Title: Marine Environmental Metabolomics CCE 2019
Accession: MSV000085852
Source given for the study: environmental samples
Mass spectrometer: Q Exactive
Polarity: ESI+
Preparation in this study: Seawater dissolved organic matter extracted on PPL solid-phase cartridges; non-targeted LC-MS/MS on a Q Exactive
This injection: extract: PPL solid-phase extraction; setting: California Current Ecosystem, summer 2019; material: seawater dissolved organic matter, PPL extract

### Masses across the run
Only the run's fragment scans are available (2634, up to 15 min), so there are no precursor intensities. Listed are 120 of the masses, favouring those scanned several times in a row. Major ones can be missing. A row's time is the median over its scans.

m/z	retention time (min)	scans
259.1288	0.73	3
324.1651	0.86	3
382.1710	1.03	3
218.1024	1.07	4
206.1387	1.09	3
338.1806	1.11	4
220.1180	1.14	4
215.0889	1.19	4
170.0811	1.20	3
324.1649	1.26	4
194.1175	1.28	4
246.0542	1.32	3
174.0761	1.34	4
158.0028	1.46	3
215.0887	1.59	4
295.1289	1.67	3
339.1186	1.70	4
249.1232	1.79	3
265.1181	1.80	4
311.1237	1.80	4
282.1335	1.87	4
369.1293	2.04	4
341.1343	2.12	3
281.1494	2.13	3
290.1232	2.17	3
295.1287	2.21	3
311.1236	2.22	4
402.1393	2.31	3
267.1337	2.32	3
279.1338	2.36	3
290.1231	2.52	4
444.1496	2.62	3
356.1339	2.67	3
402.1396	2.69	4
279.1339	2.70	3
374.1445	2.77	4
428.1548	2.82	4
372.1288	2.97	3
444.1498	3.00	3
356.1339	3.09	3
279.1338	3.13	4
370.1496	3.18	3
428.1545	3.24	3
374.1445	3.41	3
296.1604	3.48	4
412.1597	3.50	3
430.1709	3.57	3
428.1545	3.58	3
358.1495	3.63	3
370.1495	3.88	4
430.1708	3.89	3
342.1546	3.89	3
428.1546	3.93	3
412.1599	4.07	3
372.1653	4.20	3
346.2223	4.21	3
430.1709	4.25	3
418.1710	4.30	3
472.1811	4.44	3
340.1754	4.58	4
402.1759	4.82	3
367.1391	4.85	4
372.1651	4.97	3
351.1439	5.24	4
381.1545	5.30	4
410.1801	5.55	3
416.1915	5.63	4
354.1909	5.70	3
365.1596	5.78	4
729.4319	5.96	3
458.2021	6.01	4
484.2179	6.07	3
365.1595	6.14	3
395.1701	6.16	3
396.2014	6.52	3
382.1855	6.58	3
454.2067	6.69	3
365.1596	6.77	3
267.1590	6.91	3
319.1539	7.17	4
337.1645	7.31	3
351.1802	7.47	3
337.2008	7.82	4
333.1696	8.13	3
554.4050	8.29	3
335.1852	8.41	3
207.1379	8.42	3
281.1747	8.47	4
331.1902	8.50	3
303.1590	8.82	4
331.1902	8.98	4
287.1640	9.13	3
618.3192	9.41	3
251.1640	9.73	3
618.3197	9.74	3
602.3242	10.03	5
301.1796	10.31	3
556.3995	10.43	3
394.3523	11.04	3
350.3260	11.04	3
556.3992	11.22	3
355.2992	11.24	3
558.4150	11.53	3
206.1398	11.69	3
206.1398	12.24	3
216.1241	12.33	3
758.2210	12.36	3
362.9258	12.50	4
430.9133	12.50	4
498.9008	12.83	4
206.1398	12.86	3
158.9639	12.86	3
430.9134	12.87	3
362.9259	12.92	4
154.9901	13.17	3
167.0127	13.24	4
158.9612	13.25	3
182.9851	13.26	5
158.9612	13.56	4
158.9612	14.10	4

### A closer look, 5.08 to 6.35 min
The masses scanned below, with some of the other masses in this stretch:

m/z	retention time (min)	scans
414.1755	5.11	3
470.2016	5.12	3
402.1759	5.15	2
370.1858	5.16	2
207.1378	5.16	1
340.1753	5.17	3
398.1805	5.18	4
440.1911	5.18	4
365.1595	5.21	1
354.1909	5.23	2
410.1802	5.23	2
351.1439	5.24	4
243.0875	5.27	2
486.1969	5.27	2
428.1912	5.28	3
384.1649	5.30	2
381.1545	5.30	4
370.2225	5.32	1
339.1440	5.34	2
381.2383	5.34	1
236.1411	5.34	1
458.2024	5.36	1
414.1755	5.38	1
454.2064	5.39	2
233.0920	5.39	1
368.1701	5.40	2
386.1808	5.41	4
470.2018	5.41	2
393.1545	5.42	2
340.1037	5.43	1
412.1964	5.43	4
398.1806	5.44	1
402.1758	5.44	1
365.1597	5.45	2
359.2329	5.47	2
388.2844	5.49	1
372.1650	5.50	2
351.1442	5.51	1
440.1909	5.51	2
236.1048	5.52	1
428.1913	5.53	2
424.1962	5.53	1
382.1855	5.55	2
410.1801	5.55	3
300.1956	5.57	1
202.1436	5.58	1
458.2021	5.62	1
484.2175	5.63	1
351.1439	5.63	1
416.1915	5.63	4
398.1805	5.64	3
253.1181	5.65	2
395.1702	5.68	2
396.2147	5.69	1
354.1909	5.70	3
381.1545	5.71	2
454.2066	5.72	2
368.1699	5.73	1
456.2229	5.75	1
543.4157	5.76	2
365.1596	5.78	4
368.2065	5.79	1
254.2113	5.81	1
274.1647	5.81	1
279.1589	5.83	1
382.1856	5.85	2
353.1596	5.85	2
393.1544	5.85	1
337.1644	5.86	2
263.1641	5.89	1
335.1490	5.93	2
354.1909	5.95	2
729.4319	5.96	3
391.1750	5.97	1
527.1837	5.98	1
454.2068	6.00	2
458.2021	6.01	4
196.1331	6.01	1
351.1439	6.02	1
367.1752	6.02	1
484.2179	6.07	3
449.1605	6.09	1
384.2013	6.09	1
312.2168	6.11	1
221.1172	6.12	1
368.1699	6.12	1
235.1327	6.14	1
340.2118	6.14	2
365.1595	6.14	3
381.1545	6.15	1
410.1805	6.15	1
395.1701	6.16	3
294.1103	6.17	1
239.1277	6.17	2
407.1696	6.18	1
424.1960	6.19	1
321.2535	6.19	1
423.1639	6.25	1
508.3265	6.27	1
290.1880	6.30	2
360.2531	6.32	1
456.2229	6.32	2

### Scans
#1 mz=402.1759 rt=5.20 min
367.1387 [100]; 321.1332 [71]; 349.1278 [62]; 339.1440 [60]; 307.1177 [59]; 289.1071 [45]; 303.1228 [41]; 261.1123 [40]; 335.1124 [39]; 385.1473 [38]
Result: Likely formula C18H24O9 ([M+NH4]+, ion C18H28NO9+).
Assigned peaks:
  261.1123 C15H17O4+
  289.1071 C16H17O5+
  303.1228 C17H19O5+
  307.1177 C16H19O6+
  321.1332 C17H21O6+
  335.1124 C17H19O7+
  339.1440 C17H23O7+ (loss of CH5NO2)
  349.1278 C18H21O7+ (loss of 2 H2O + NH3)
  367.1387 C18H23O8+ (loss of H2O + NH3)

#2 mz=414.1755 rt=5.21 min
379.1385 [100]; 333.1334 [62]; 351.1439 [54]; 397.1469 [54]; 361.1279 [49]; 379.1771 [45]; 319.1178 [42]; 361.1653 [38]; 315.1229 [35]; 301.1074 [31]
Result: Likely formula C19H24O9 ([M+NH4]+, ion C19H28NO9+).
Assigned peaks:
  301.1074 C17H17O5+
  315.1229 C18H19O5+
  319.1178 C17H19O6+
  333.1334 C18H21O6+
  351.1439 C18H23O7+ (loss of CH5NO2)
  361.1279 C19H21O7+ (loss of 2 H2O + NH3)
  379.1385 C19H23O8+ (loss of H2O + NH3)

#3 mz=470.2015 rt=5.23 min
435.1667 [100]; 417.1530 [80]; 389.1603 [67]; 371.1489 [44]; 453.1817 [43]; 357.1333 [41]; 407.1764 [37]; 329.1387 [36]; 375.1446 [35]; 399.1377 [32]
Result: Likely formula C22H28O10 ([M+NH4]+, ion C22H32NO10+).
Assigned peaks:
  329.1387 C19H21O5+
  357.1333 C20H21O6+
  371.1489 C21H23O6+
  375.1446 C20H23O7+
  389.1603 C21H25O7+
  435.1667 C22H27O9+ (loss of H2O + NH3)

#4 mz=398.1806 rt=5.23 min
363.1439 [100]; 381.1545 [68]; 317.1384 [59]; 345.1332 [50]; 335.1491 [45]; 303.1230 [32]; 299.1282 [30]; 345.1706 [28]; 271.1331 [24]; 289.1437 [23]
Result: Likely formula C19H24O8 ([M+NH4]+, ion C19H28NO8+).
Assigned peaks:
  271.1331 C17H19O3+
  289.1437 C17H21O4+
  299.1282 C18H19O4+
  303.1230 C17H19O5+
  317.1384 C18H21O5+
  335.1491 C18H23O6+ (loss of CH5NO2)
  345.1332 C19H21O6+ (loss of 2 H2O + NH3)
  363.1439 C19H23O7+ (loss of H2O + NH3)
  381.1545 C19H25O8+ (loss of NH3)

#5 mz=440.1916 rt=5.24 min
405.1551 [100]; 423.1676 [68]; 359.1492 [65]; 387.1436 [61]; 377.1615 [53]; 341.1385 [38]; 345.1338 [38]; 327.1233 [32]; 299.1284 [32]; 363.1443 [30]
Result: Likely formula C21H26O9 ([M+NH4]+, ion C21H30NO9+).
Assigned peaks:
  299.1284 C18H19O4+
  327.1233 C19H19O5+
  341.1385 C20H21O5+
  345.1338 C19H21O6+
  359.1492 C20H23O6+
  363.1443 C19H23O7+ (loss of C2H7NO2)
  377.1615 C20H25O7+ (loss of CH5NO2)
  387.1436 C21H23O7+ (loss of 2 H2O + NH3)
  405.1551 C21H25O8+ (loss of H2O + NH3)

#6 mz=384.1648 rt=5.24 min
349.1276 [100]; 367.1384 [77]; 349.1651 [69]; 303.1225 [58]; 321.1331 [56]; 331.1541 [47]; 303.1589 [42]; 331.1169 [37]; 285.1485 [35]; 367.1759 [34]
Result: Likely formula C18H22O8 ([M+NH4]+, ion C18H26NO8+).
Assigned peaks:
  303.1225 C17H19O5+
  321.1331 C17H21O6+ (loss of CH5NO2)
  331.1169 C18H19O6+ (loss of 2 H2O + NH3)
  349.1276 C18H21O7+ (loss of H2O + NH3)
  367.1384 C18H23O8+ (loss of NH3)

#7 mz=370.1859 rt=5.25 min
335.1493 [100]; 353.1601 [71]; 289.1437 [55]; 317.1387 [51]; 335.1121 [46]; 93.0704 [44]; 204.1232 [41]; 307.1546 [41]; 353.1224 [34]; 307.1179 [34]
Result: Composition C18H28NO7+; not identified further.
Assigned peaks:
  93.0704 C7H9+
  204.1232 C9H18NO4+
  289.1437 C17H21O4+
  307.1179 C16H19O6+
  307.1546 C17H23O5+ (loss of CH5NO2)
  317.1387 C18H21O5+ (loss of 2 H2O + NH3)
  335.1493 C18H23O6+ (loss of H2O + NH3)
  353.1601 C18H25O7+ (loss of NH3)

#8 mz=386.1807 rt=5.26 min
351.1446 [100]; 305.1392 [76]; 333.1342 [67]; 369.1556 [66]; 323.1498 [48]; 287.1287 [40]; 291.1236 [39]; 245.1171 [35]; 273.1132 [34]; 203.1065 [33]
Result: Composition C18H28NO8+; not identified further.
Assigned peaks:
  203.1065 C13H15O2+
  245.1171 C15H17O3+
  273.1132 C16H17O4+
  287.1287 C17H19O4+
  291.1236 C16H19O5+
  305.1392 C17H21O5+
  323.1498 C17H23O6+ (loss of CH5NO2)
  333.1342 C18H21O6+ (loss of 2 H2O + NH3)
  351.1446 C18H23O7+ (loss of H2O + NH3)
  369.1556 C18H25O8+ (loss of NH3)

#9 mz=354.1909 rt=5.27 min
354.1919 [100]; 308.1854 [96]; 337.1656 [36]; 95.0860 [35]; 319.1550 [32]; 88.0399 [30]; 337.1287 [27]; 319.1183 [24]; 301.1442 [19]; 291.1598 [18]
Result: Composition C18H28NO6+; not identified further. Class: Carboxylic acids and derivatives.
Assigned peaks:
  88.0399 C3H6NO2+
  95.0860 C7H11+
  291.1598 C17H23O4+ (loss of CH5NO2)
  301.1442 C18H21O4+ (loss of 2 H2O + NH3)
  308.1854 C17H26NO4+ (loss of CH2O2)
  319.1550 C18H23O5+ (loss of H2O + NH3)
  337.1656 C18H25O6+ (loss of NH3)
  354.1919 C18H28NO6+ precursor

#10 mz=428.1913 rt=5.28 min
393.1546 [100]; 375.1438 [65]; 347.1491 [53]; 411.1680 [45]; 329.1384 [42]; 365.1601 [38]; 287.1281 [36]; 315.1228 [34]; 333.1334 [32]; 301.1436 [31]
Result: Likely formula C20H26O9 ([M+NH4]+, ion C20H30NO9+).
Assigned peaks:
  287.1281 C17H19O4+
  301.1436 C18H21O4+
  315.1228 C18H19O5+
  329.1384 C19H21O5+
  333.1334 C18H21O6+
  347.1491 C19H23O6+
  365.1601 C19H25O7+ (loss of CH5NO2)
  375.1438 C20H23O7+ (loss of 2 H2O + NH3)
  393.1546 C20H25O8+ (loss of H2O + NH3)

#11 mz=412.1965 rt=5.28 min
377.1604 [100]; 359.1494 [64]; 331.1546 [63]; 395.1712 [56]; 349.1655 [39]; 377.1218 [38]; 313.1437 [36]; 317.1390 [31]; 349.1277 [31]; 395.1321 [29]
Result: Likely formula C20H26O8 ([M+NH4]+, ion C20H30NO8+).
Assigned peaks:
  313.1437 C19H21O4+
  317.1390 C18H21O5+
  331.1546 C19H23O5+
  349.1277 C18H21O7+
  349.1655 C19H25O6+ (loss of CH5NO2)
  359.1494 C20H23O6+ (loss of 2 H2O + NH3)
  377.1604 C20H25O7+ (loss of H2O + NH3)
  395.1712 C20H27O8+ (loss of NH3)

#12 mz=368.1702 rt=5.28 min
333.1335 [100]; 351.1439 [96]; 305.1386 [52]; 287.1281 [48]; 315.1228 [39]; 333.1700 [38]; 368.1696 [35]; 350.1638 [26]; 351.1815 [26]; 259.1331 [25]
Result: Likely formula C18H22O7 ([M+NH4]+, ion C18H26NO7+).
Assigned peaks:
  259.1331 C16H19O3+
  287.1281 C17H19O4+
  305.1386 C17H21O5+ (loss of CH5NO2)
  315.1228 C18H19O5+ (loss of 2 H2O + NH3)
  333.1335 C18H21O6+ (loss of H2O + NH3)
  351.1439 C18H23O7+ (loss of NH3)
  368.1696 C18H26NO7+ precursor

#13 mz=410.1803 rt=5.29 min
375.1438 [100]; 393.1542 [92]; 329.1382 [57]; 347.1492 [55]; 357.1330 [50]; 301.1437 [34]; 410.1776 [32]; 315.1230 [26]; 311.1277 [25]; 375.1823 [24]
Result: Likely formula C20H24O8 ([M+NH4]+, ion C20H28NO8+).
Assigned peaks:
  301.1437 C18H21O4+
  311.1277 C19H19O4+
  315.1230 C18H19O5+
  329.1382 C19H21O5+
  347.1492 C19H23O6+ (loss of CH5NO2)
  357.1330 C20H21O6+ (loss of 2 H2O + NH3)
  375.1438 C20H23O7+ (loss of H2O + NH3)
  393.1542 C20H25O8+ (loss of NH3)
  410.1776 C20H28NO8+ precursor

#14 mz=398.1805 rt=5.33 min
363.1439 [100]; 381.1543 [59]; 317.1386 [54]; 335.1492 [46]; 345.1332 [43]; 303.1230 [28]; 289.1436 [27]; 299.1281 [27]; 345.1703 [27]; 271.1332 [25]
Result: Likely formula C19H24O8 ([M+NH4]+, ion C19H28NO8+).
Assigned peaks:
  271.1332 C17H19O3+
  289.1436 C17H21O4+
  299.1281 C18H19O4+
  303.1230 C17H19O5+
  317.1386 C18H21O5+
  335.1492 C18H23O6+ (loss of CH5NO2)
  345.1332 C19H21O6+ (loss of 2 H2O + NH3)
  363.1439 C19H23O7+ (loss of H2O + NH3)
  381.1543 C19H25O8+ (loss of NH3)

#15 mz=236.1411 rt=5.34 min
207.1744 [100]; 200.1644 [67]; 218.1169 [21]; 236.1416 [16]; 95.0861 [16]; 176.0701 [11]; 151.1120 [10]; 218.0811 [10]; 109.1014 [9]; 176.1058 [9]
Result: Losses from the precursor: HCl to 200.1644. Small ions: 151.1120 C10H15O+, 109.1014 C8H13+, 95.0861 C7H11+.

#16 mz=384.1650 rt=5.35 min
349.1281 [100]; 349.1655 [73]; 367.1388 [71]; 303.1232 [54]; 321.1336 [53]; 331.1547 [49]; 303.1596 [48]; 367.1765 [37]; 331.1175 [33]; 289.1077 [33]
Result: Likely formula C18H22O8 ([M+NH4]+, ion C18H26NO8+).
Assigned peaks:
  289.1077 C16H17O5+
  303.1232 C17H19O5+
  321.1336 C17H21O6+ (loss of CH5NO2)
  331.1175 C18H19O6+ (loss of 2 H2O + NH3)
  349.1281 C18H21O7+ (loss of H2O + NH3)
  367.1388 C18H23O8+ (loss of NH3)

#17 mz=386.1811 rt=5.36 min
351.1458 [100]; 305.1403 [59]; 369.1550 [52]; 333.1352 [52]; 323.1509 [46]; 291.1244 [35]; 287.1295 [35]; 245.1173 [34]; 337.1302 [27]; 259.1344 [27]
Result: Composition C18H28NO8+; not identified further.
Assigned peaks:
  245.1173 C15H17O3+
  259.1344 C16H19O3+
  287.1295 C17H19O4+
  291.1244 C16H19O5+
  333.1352 C18H21O6+ (loss of 2 H2O + NH3)
  351.1458 C18H23O7+ (loss of H2O + NH3)
  369.1550 C18H25O8+ (loss of NH3)

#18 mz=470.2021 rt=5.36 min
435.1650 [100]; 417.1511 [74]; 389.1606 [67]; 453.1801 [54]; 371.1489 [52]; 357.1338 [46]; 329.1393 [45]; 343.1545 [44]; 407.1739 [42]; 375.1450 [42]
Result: Composition C22H32NO10+; not identified further.
Assigned peaks:
  329.1393 C19H21O5+
  343.1545 C20H23O5+
  357.1338 C20H21O6+
  371.1489 C21H23O6+
  375.1450 C20H23O7+
  389.1606 C21H25O7+
  435.1650 C22H27O9+ (loss of H2O + NH3)

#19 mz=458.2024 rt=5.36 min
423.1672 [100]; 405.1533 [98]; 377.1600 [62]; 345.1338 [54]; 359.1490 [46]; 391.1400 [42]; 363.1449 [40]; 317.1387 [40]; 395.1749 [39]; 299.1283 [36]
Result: Likely formula C21H28O10 ([M+NH4]+, ion C21H32NO10+).
Assigned peaks:
  299.1283 C18H19O4+
  317.1387 C18H21O5+
  345.1338 C19H21O6+
  359.1490 C20H23O6+
  363.1449 C19H23O7+
  377.1600 C20H25O7+
  391.1400 C20H23O8+
  423.1672 C21H27O9+ (loss of H2O + NH3)

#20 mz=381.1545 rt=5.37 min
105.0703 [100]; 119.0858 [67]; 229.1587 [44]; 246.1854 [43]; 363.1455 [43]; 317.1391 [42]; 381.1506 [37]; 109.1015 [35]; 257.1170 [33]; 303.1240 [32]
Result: Composition C19H25O8+; not identified further.
Assigned peaks:
  105.0703 C8H9+
  109.1015 C8H13+
  119.0858 C9H11+
  229.1587 C16H21O+
  257.1170 C16H17O3+
  303.1240 C17H19O5+ (loss of C2H6O3)
  317.1391 C18H21O5+ (loss of CH2O2 + H2O)
  363.1455 C19H23O7+ (loss of H2O)
  381.1506 C19H25O8+ precursor

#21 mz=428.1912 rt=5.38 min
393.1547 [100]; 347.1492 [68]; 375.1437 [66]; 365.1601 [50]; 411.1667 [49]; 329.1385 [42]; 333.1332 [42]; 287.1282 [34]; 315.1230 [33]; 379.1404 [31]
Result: Likely formula C20H26O9 ([M+NH4]+, ion C20H30NO9+).
Assigned peaks:
  287.1282 C17H19O4+
  315.1230 C18H19O5+
  329.1385 C19H21O5+
  333.1332 C18H21O6+
  347.1492 C19H23O6+
  365.1601 C19H25O7+ (loss of CH5NO2)
  375.1437 C20H23O7+ (loss of 2 H2O + NH3)
  379.1404 C19H23O8+
  393.1547 C20H25O8+ (loss of H2O + NH3)
  411.1667 C20H27O9+ (loss of NH3)

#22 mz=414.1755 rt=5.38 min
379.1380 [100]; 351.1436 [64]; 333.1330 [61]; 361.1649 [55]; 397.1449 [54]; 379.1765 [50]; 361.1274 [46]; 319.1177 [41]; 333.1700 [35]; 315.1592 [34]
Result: Likely formula C19H24O9 ([M+NH4]+, ion C19H28NO9+).
Assigned peaks:
  319.1177 C17H19O6+
  333.1330 C18H21O6+
  351.1436 C18H23O7+ (loss of CH5NO2)
  361.1274 C19H21O7+ (loss of 2 H2O + NH3)
  379.1380 C19H23O8+ (loss of H2O + NH3)

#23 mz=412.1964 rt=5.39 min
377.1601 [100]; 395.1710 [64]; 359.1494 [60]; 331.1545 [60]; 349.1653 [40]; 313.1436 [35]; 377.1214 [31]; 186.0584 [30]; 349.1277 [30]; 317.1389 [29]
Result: Likely formula C20H26O8 ([M+NH4]+, ion C20H30NO8+).
Assigned peaks:
  313.1436 C19H21O4+
  317.1389 C18H21O5+
  331.1545 C19H23O5+
  349.1277 C18H21O7+
  349.1653 C19H25O6+ (loss of CH5NO2)
  359.1494 C20H23O6+ (loss of 2 H2O + NH3)
  377.1601 C20H25O7+ (loss of H2O + NH3)
  395.1710 C20H27O8+ (loss of NH3)

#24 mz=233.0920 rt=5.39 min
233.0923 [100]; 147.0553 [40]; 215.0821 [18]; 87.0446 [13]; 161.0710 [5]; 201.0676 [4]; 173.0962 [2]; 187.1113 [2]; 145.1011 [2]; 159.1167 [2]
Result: Likely formula C12H12N2O3 ([M+H]+, ion C12H13N2O3+).
Assigned peaks:
  87.0446 C4H7O2+
  147.0553 C8H7N2O+ (loss of C4H6O2)
  161.0710 C9H9N2O+ (loss of C3H4O2)
  215.0821 C12H11N2O2+ (loss of H2O)
  233.0923 C12H13N2O3+ precursor

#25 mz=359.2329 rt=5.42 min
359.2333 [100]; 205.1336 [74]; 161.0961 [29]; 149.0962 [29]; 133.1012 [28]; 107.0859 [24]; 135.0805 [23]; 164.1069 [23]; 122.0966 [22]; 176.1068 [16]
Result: Likely formula C21H30N2O3 ([M+H]+, ion C21H31N2O3+).
Assigned peaks:
  107.0859 C8H11+
  122.0966 C8H12N+
  135.0805 C9H11O+
  149.0962 C10H13O+
  161.0961 C11H13O+
  164.1069 C10H14NO+
  176.1068 C11H14NO+
  205.1336 C12H17N2O+
  359.2333 C21H31N2O3+ precursor

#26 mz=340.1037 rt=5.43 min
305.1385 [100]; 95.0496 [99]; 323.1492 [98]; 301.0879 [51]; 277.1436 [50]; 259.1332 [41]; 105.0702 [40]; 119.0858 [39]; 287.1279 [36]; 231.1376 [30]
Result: Small ions: 119.0858 C9H11+, 105.0702 C8H9+, 95.0496 C6H7O+.

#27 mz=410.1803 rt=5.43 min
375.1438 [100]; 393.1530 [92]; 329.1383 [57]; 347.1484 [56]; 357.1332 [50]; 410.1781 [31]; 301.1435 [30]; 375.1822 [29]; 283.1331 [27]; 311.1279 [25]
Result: Likely formula C20H24O8 ([M+NH4]+, ion C20H28NO8+).
Assigned peaks:
  283.1331 C18H19O3+
  301.1435 C18H21O4+
  311.1279 C19H19O4+
  329.1383 C19H21O5+
  347.1484 C19H23O6+ (loss of CH5NO2)
  357.1332 C20H21O6+ (loss of 2 H2O + NH3)
  375.1438 C20H23O7+ (loss of H2O + NH3)
  410.1781 C20H28NO8+ precursor

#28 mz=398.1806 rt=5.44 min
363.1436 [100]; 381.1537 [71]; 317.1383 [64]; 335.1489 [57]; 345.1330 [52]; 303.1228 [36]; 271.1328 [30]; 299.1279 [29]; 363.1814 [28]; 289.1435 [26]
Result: Likely formula C19H24O8 ([M+NH4]+, ion C19H28NO8+).
Assigned peaks:
  271.1328 C17H19O3+
  289.1435 C17H21O4+
  299.1279 C18H19O4+
  303.1228 C17H19O5+
  317.1383 C18H21O5+
  335.1489 C18H23O6+ (loss of CH5NO2)
  345.1330 C19H21O6+ (loss of 2 H2O + NH3)
  363.1436 C19H23O7+ (loss of H2O + NH3)
  381.1537 C19H25O8+ (loss of NH3)

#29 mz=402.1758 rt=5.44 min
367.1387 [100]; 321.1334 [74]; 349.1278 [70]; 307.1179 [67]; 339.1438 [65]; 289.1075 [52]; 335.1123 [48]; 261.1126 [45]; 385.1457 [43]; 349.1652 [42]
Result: Likely formula C18H24O9 ([M+NH4]+, ion C18H28NO9+).
Assigned peaks:
  261.1126 C15H17O4+
  289.1075 C16H17O5+
  307.1179 C16H19O6+
  321.1334 C17H21O6+
  335.1123 C17H19O7+
  339.1438 C17H23O7+ (loss of CH5NO2)
  349.1278 C18H21O7+ (loss of 2 H2O + NH3)
  367.1387 C18H23O8+ (loss of H2O + NH3)

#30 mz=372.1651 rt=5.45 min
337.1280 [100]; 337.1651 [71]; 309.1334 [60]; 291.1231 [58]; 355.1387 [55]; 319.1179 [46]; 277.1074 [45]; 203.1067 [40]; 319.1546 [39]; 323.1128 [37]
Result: Likely formula C17H22O8 ([M+NH4]+, ion C17H26NO8+).
Assigned peaks:
  203.1067 C13H15O2+
  277.1074 C15H17O5+
  291.1231 C16H19O5+
  309.1334 C16H21O6+ (loss of CH5NO2)
  319.1179 C17H19O6+ (loss of 2 H2O + NH3)
  323.1128 C16H19O7+
  337.1280 C17H21O7+ (loss of H2O + NH3)
  355.1387 C17H23O8+ (loss of NH3)

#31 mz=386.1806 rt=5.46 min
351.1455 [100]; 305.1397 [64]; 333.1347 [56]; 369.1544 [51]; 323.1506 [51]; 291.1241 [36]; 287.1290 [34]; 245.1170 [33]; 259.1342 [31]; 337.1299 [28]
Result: Likely formula C18H24O8 ([M+NH4]+, ion C18H28NO8+).
Assigned peaks:
  245.1170 C15H17O3+
  259.1342 C16H19O3+
  287.1290 C17H19O4+
  291.1241 C16H19O5+
  305.1397 C17H21O5+
  323.1506 C17H23O6+ (loss of CH5NO2)
  333.1347 C18H21O6+ (loss of 2 H2O + NH3)
  337.1299 C17H21O7+
  351.1455 C18H23O7+ (loss of H2O + NH3)
  369.1544 C18H25O8+ (loss of NH3)

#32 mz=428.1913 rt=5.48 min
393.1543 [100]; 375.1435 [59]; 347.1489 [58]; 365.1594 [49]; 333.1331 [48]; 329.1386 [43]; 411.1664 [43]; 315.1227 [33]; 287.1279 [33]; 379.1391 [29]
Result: Likely formula C20H26O9 ([M+NH4]+, ion C20H30NO9+).
Assigned peaks:
  287.1279 C17H19O4+
  315.1227 C18H19O5+
  329.1386 C19H21O5+
  333.1331 C18H21O6+
  347.1489 C19H23O6+
  365.1594 C19H25O7+ (loss of CH5NO2)
  375.1435 C20H23O7+ (loss of 2 H2O + NH3)
  379.1391 C19H23O8+
  393.1543 C20H25O8+ (loss of H2O + NH3)
  411.1664 C20H27O9+ (loss of NH3)

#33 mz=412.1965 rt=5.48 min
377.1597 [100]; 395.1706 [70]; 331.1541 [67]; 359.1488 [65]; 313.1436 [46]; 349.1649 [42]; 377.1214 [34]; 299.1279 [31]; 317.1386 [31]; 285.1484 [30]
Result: Likely formula C20H26O8 ([M+NH4]+, ion C20H30NO8+).
Assigned peaks:
  285.1484 C18H21O3+
  299.1279 C18H19O4+
  313.1436 C19H21O4+
  317.1386 C18H21O5+
  331.1541 C19H23O5+
  349.1649 C19H25O6+ (loss of CH5NO2)
  359.1488 C20H23O6+ (loss of 2 H2O + NH3)
  377.1597 C20H25O7+ (loss of H2O + NH3)
  395.1706 C20H27O8+ (loss of NH3)

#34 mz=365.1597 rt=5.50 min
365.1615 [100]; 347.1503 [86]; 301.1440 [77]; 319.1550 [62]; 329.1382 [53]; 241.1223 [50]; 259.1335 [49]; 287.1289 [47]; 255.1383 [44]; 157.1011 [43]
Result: Composition C19H25O7+; not identified further.
Assigned peaks:
  241.1223 C16H17O2+
  255.1383 C17H19O2+
  259.1335 C16H19O3+
  287.1289 C17H19O4+ (loss of C2H6O3)
  301.1440 C18H21O4+ (loss of CH2O2 + H2O)
  319.1550 C18H23O5+ (loss of CH2O2)
  329.1382 C19H21O5+ (loss of 2 H2O)
  347.1503 C19H23O6+ (loss of H2O)
  365.1615 C19H25O7+ precursor

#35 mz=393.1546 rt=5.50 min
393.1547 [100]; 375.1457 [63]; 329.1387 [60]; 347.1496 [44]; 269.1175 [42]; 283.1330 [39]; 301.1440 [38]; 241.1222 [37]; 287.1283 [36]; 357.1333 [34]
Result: Composition C20H25O8+; not identified further.
Assigned peaks:
  241.1222 C16H17O2+
  269.1175 C17H17O3+
  283.1330 C18H19O3+
  287.1283 C17H19O4+
  301.1440 C18H21O4+ (loss of C2H4O4)
  329.1387 C19H21O5+ (loss of CH2O2 + H2O)
  347.1496 C19H23O6+ (loss of CH2O2)
  357.1333 C20H21O6+ (loss of 2 H2O)
  375.1457 C20H23O7+ (loss of H2O)
  393.1547 C20H25O8+ precursor

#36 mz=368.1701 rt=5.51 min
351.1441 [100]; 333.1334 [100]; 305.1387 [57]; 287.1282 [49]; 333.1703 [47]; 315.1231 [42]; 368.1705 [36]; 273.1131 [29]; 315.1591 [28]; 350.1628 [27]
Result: Composition C18H26NO7+; not identified further.
Assigned peaks:
  273.1131 C16H17O4+
  287.1282 C17H19O4+
  305.1387 C17H21O5+ (loss of CH5NO2)
  315.1231 C18H19O5+ (loss of 2 H2O + NH3)
  333.1334 C18H21O6+ (loss of H2O + NH3)
  351.1441 C18H23O7+ (loss of NH3)
  368.1705 C18H26NO7+ precursor

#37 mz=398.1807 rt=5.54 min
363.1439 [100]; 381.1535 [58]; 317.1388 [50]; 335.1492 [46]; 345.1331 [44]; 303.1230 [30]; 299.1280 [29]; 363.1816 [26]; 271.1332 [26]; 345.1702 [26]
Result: Likely formula C19H24O8 ([M+NH4]+, ion C19H28NO8+).
Assigned peaks:
  271.1332 C17H19O3+
  299.1280 C18H19O4+
  303.1230 C17H19O5+
  317.1388 C18H21O5+
  335.1492 C18H23O6+ (loss of CH5NO2)
  345.1331 C19H21O6+ (loss of 2 H2O + NH3)
  363.1439 C19H23O7+ (loss of H2O + NH3)

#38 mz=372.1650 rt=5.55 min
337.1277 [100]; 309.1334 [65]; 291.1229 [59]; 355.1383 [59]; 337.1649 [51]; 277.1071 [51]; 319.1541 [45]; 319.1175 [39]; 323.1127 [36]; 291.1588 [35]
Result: Likely formula C17H22O8 ([M+NH4]+, ion C17H26NO8+).
Assigned peaks:
  277.1071 C15H17O5+
  291.1229 C16H19O5+
  309.1334 C16H21O6+ (loss of CH5NO2)
  319.1175 C17H19O6+ (loss of 2 H2O + NH3)
  323.1127 C16H19O7+
  337.1277 C17H21O7+ (loss of H2O + NH3)
  355.1383 C17H23O8+ (loss of NH3)

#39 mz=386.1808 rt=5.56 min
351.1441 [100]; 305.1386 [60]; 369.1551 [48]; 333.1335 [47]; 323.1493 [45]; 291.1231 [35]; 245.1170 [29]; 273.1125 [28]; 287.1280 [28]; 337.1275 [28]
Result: Likely formula C18H24O8 ([M+NH4]+, ion C18H28NO8+).
Assigned peaks:
  245.1170 C15H17O3+
  273.1125 C16H17O4+
  287.1280 C17H19O4+
  291.1231 C16H19O5+
  305.1386 C17H21O5+
  323.1493 C17H23O6+ (loss of CH5NO2)
  333.1335 C18H21O6+ (loss of 2 H2O + NH3)
  337.1275 C17H21O7+
  351.1441 C18H23O7+ (loss of H2O + NH3)
  369.1551 C18H25O8+ (loss of NH3)

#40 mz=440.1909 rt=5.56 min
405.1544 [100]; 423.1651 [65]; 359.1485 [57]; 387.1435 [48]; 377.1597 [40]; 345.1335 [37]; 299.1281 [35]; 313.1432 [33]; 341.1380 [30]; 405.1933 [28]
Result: Composition C21H30NO9+; not identified further.
Assigned peaks:
  299.1281 C18H19O4+
  313.1432 C19H21O4+
  341.1380 C20H21O5+
  345.1335 C19H21O6+
  359.1485 C20H23O6+
  377.1597 C20H25O7+ (loss of CH5NO2)
  387.1435 C21H23O7+ (loss of 2 H2O + NH3)
  405.1544 C21H25O8+ (loss of H2O + NH3)
  423.1651 C21H27O9+ (loss of NH3)

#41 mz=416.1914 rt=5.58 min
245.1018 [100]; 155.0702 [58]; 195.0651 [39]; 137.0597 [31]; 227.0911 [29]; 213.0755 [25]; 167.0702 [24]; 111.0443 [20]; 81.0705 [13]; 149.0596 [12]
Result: Likely formula C19H26O9 ([M+NH4]+, ion C19H30NO9+).
Assigned peaks:
  81.0705 C6H9+
  111.0443 C6H7O2+
  137.0597 C8H9O2+
  149.0596 C9H9O2+
  155.0702 C8H11O3+
  167.0702 C9H11O3+
  195.0651 C10H11O4+
  213.0755 C10H13O5+
  227.0911 C11H15O5+
  245.1018 C11H17O6+

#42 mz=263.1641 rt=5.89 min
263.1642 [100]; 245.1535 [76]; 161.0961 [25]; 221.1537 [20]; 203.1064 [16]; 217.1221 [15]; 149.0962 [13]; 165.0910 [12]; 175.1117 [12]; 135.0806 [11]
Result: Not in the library, but it fragments like Zerumbone epoxide (CC1=CCCC2(C)OC2CC(C)(C)C=CC1=O) offset by +27.9949 = +CO. Formula C16H22O3, [M+H]+. The formula is firmer than the structure.
Assigned peaks:
  135.0806 C9H11O+
  149.0962 C10H13O+
  161.0961 C11H13O+
  165.0910 C10H13O2+ (loss of C6H10O)
  175.1117 C12H15O+ (loss of C4H8O2)
  203.1064 C13H15O2+ (loss of C3H8O)
  217.1221 C14H17O2+ (loss of C2H6O)
  245.1535 C16H21O2+ (loss of H2O)
  263.1642 C16H23O3+ precursor

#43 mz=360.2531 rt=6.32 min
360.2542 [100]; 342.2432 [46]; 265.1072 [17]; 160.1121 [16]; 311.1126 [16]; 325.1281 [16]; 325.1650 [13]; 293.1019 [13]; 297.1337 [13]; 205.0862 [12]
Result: Composition C22H34NO3+; not identified further.
Assigned peaks:
  160.1121 C11H14N+
  205.0862 C12H13O3+
  342.2432 C22H32NO2+ (loss of H2O)
  360.2542 C22H34NO3+ precursor

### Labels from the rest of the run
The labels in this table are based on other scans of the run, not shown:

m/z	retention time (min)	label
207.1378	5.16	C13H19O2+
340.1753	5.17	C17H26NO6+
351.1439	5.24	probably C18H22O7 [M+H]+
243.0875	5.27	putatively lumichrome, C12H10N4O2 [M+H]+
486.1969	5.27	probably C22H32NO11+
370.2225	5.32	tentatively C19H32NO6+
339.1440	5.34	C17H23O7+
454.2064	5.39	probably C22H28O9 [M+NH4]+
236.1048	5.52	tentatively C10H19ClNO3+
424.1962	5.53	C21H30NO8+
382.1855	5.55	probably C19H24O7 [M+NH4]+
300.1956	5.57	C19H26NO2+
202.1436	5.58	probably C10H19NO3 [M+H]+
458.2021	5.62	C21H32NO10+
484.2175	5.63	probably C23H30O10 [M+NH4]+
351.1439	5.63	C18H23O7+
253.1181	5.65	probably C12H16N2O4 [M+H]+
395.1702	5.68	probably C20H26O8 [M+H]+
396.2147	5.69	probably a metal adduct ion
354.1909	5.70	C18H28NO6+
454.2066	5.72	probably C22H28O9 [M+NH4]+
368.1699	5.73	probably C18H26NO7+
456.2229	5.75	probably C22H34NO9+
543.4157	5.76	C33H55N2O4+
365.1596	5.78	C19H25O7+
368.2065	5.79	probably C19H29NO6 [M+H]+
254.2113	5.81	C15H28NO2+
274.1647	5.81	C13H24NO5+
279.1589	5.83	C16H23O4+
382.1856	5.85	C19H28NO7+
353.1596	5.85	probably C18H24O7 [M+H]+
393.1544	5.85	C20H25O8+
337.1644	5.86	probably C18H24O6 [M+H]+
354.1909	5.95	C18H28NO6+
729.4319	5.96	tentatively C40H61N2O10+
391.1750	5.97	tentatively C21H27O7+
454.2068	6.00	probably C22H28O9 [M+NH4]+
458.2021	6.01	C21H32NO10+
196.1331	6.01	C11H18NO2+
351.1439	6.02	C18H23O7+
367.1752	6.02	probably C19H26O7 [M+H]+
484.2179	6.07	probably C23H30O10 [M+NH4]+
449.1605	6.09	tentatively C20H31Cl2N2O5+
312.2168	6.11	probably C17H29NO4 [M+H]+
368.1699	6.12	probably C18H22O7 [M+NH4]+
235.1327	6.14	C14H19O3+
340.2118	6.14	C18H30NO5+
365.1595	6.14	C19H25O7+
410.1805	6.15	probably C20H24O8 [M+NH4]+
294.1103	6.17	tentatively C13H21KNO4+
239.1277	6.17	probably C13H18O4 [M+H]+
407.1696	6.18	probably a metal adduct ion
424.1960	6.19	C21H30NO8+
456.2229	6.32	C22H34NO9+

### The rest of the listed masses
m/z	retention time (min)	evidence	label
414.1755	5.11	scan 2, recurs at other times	probably C19H24O9 [M+NH4]+ (perhaps background, or a peak's tail)
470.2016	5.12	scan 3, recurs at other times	probably C22H28O10 [M+NH4]+ (perhaps background, or a peak's tail)
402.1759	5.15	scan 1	probably C18H24O9 [M+NH4]+
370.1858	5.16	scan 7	C18H28NO7+
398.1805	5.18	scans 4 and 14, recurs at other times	probably C19H24O8 [M+NH4]+ (perhaps background, or a peak's tail)
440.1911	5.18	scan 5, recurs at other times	probably C21H26O9 [M+NH4]+ (perhaps background, or a peak's tail)
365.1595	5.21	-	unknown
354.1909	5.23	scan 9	C18H28NO6+
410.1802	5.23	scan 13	probably C20H24O8 [M+NH4]+
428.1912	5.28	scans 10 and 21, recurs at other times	probably C20H26O9 [M+NH4]+ (perhaps background, or a peak's tail)
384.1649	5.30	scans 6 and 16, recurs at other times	probably C18H22O8 [M+NH4]+ (perhaps background, or a peak's tail)
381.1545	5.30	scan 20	C19H25O8+
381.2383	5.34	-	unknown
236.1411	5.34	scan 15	unknown
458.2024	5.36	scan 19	probably C21H28O10 [M+NH4]+
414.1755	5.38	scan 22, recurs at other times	probably C19H24O9 [M+NH4]+ (perhaps background, or a peak's tail)
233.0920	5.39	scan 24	probably C12H12N2O3 [M+H]+
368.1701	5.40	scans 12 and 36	probably C18H22O7 [M+NH4]+
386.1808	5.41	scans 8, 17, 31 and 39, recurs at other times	probably C18H24O8 [M+NH4]+ (perhaps background, or a peak's tail)
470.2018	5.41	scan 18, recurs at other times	C22H32NO10+ (perhaps background, or a peak's tail)
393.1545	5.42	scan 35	C20H25O8+
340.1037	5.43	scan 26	unknown
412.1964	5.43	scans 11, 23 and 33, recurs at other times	probably C20H26O8 [M+NH4]+ (perhaps background, or a peak's tail)
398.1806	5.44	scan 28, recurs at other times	probably C19H24O8 [M+NH4]+ (perhaps background, or a peak's tail)
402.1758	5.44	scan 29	probably C18H24O9 [M+NH4]+
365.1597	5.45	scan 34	C19H25O7+
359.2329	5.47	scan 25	probably C21H30N2O3 [M+H]+
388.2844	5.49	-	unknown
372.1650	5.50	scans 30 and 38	probably C17H22O8 [M+NH4]+
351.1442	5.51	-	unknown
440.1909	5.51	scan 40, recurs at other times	C21H30NO9+ (perhaps background, or a peak's tail)
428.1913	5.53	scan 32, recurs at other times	probably C20H26O9 [M+NH4]+ (perhaps background, or a peak's tail)
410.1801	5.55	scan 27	probably C20H24O8 [M+NH4]+
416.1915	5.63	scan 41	probably C19H26O9 [M+NH4]+
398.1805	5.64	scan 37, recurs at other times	probably C19H24O8 [M+NH4]+ (perhaps background, or a peak's tail)
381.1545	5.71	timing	probably [M+H-H2O]+ of the molecule that gives 416.1915 (C19H26O9)
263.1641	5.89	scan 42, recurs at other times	probably C16H22O3 [M+H]+ (perhaps background, or a peak's tail)
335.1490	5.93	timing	probably [M+H-H2O]+ of the molecule that gives 353.1596 (C18H24O7)
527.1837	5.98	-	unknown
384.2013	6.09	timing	probably [M+NH4]+ of the molecule that gives 367.1752 (C19H26O7)
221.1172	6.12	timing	probably [M+H-H2O]+ of the molecule that gives 239.1277 (C13H18O4)
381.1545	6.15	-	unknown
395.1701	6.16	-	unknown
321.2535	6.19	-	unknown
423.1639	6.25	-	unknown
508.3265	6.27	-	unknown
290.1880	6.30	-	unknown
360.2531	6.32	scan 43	C22H34NO3+

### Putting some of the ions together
- At 5.63 min, 2 masses probably come from one molecule, C19H26O9: 416.1915 [M+NH4]+ and 381.1545 [M+H-H2O]+.
- At 5.85 min, 2 masses probably come from one molecule, C18H24O7: 353.1596 [M+H]+ and 335.1490 [M+H-H2O]+.
- At 6.02 min, 2 masses probably come from one molecule, C19H26O7: 367.1752 [M+H]+ and 384.2013 [M+NH4]+.
- At 6.17 min, 2 masses probably come from one molecule, C13H18O4: 239.1277 [M+H]+ and 221.1172 [M+H-H2O]+.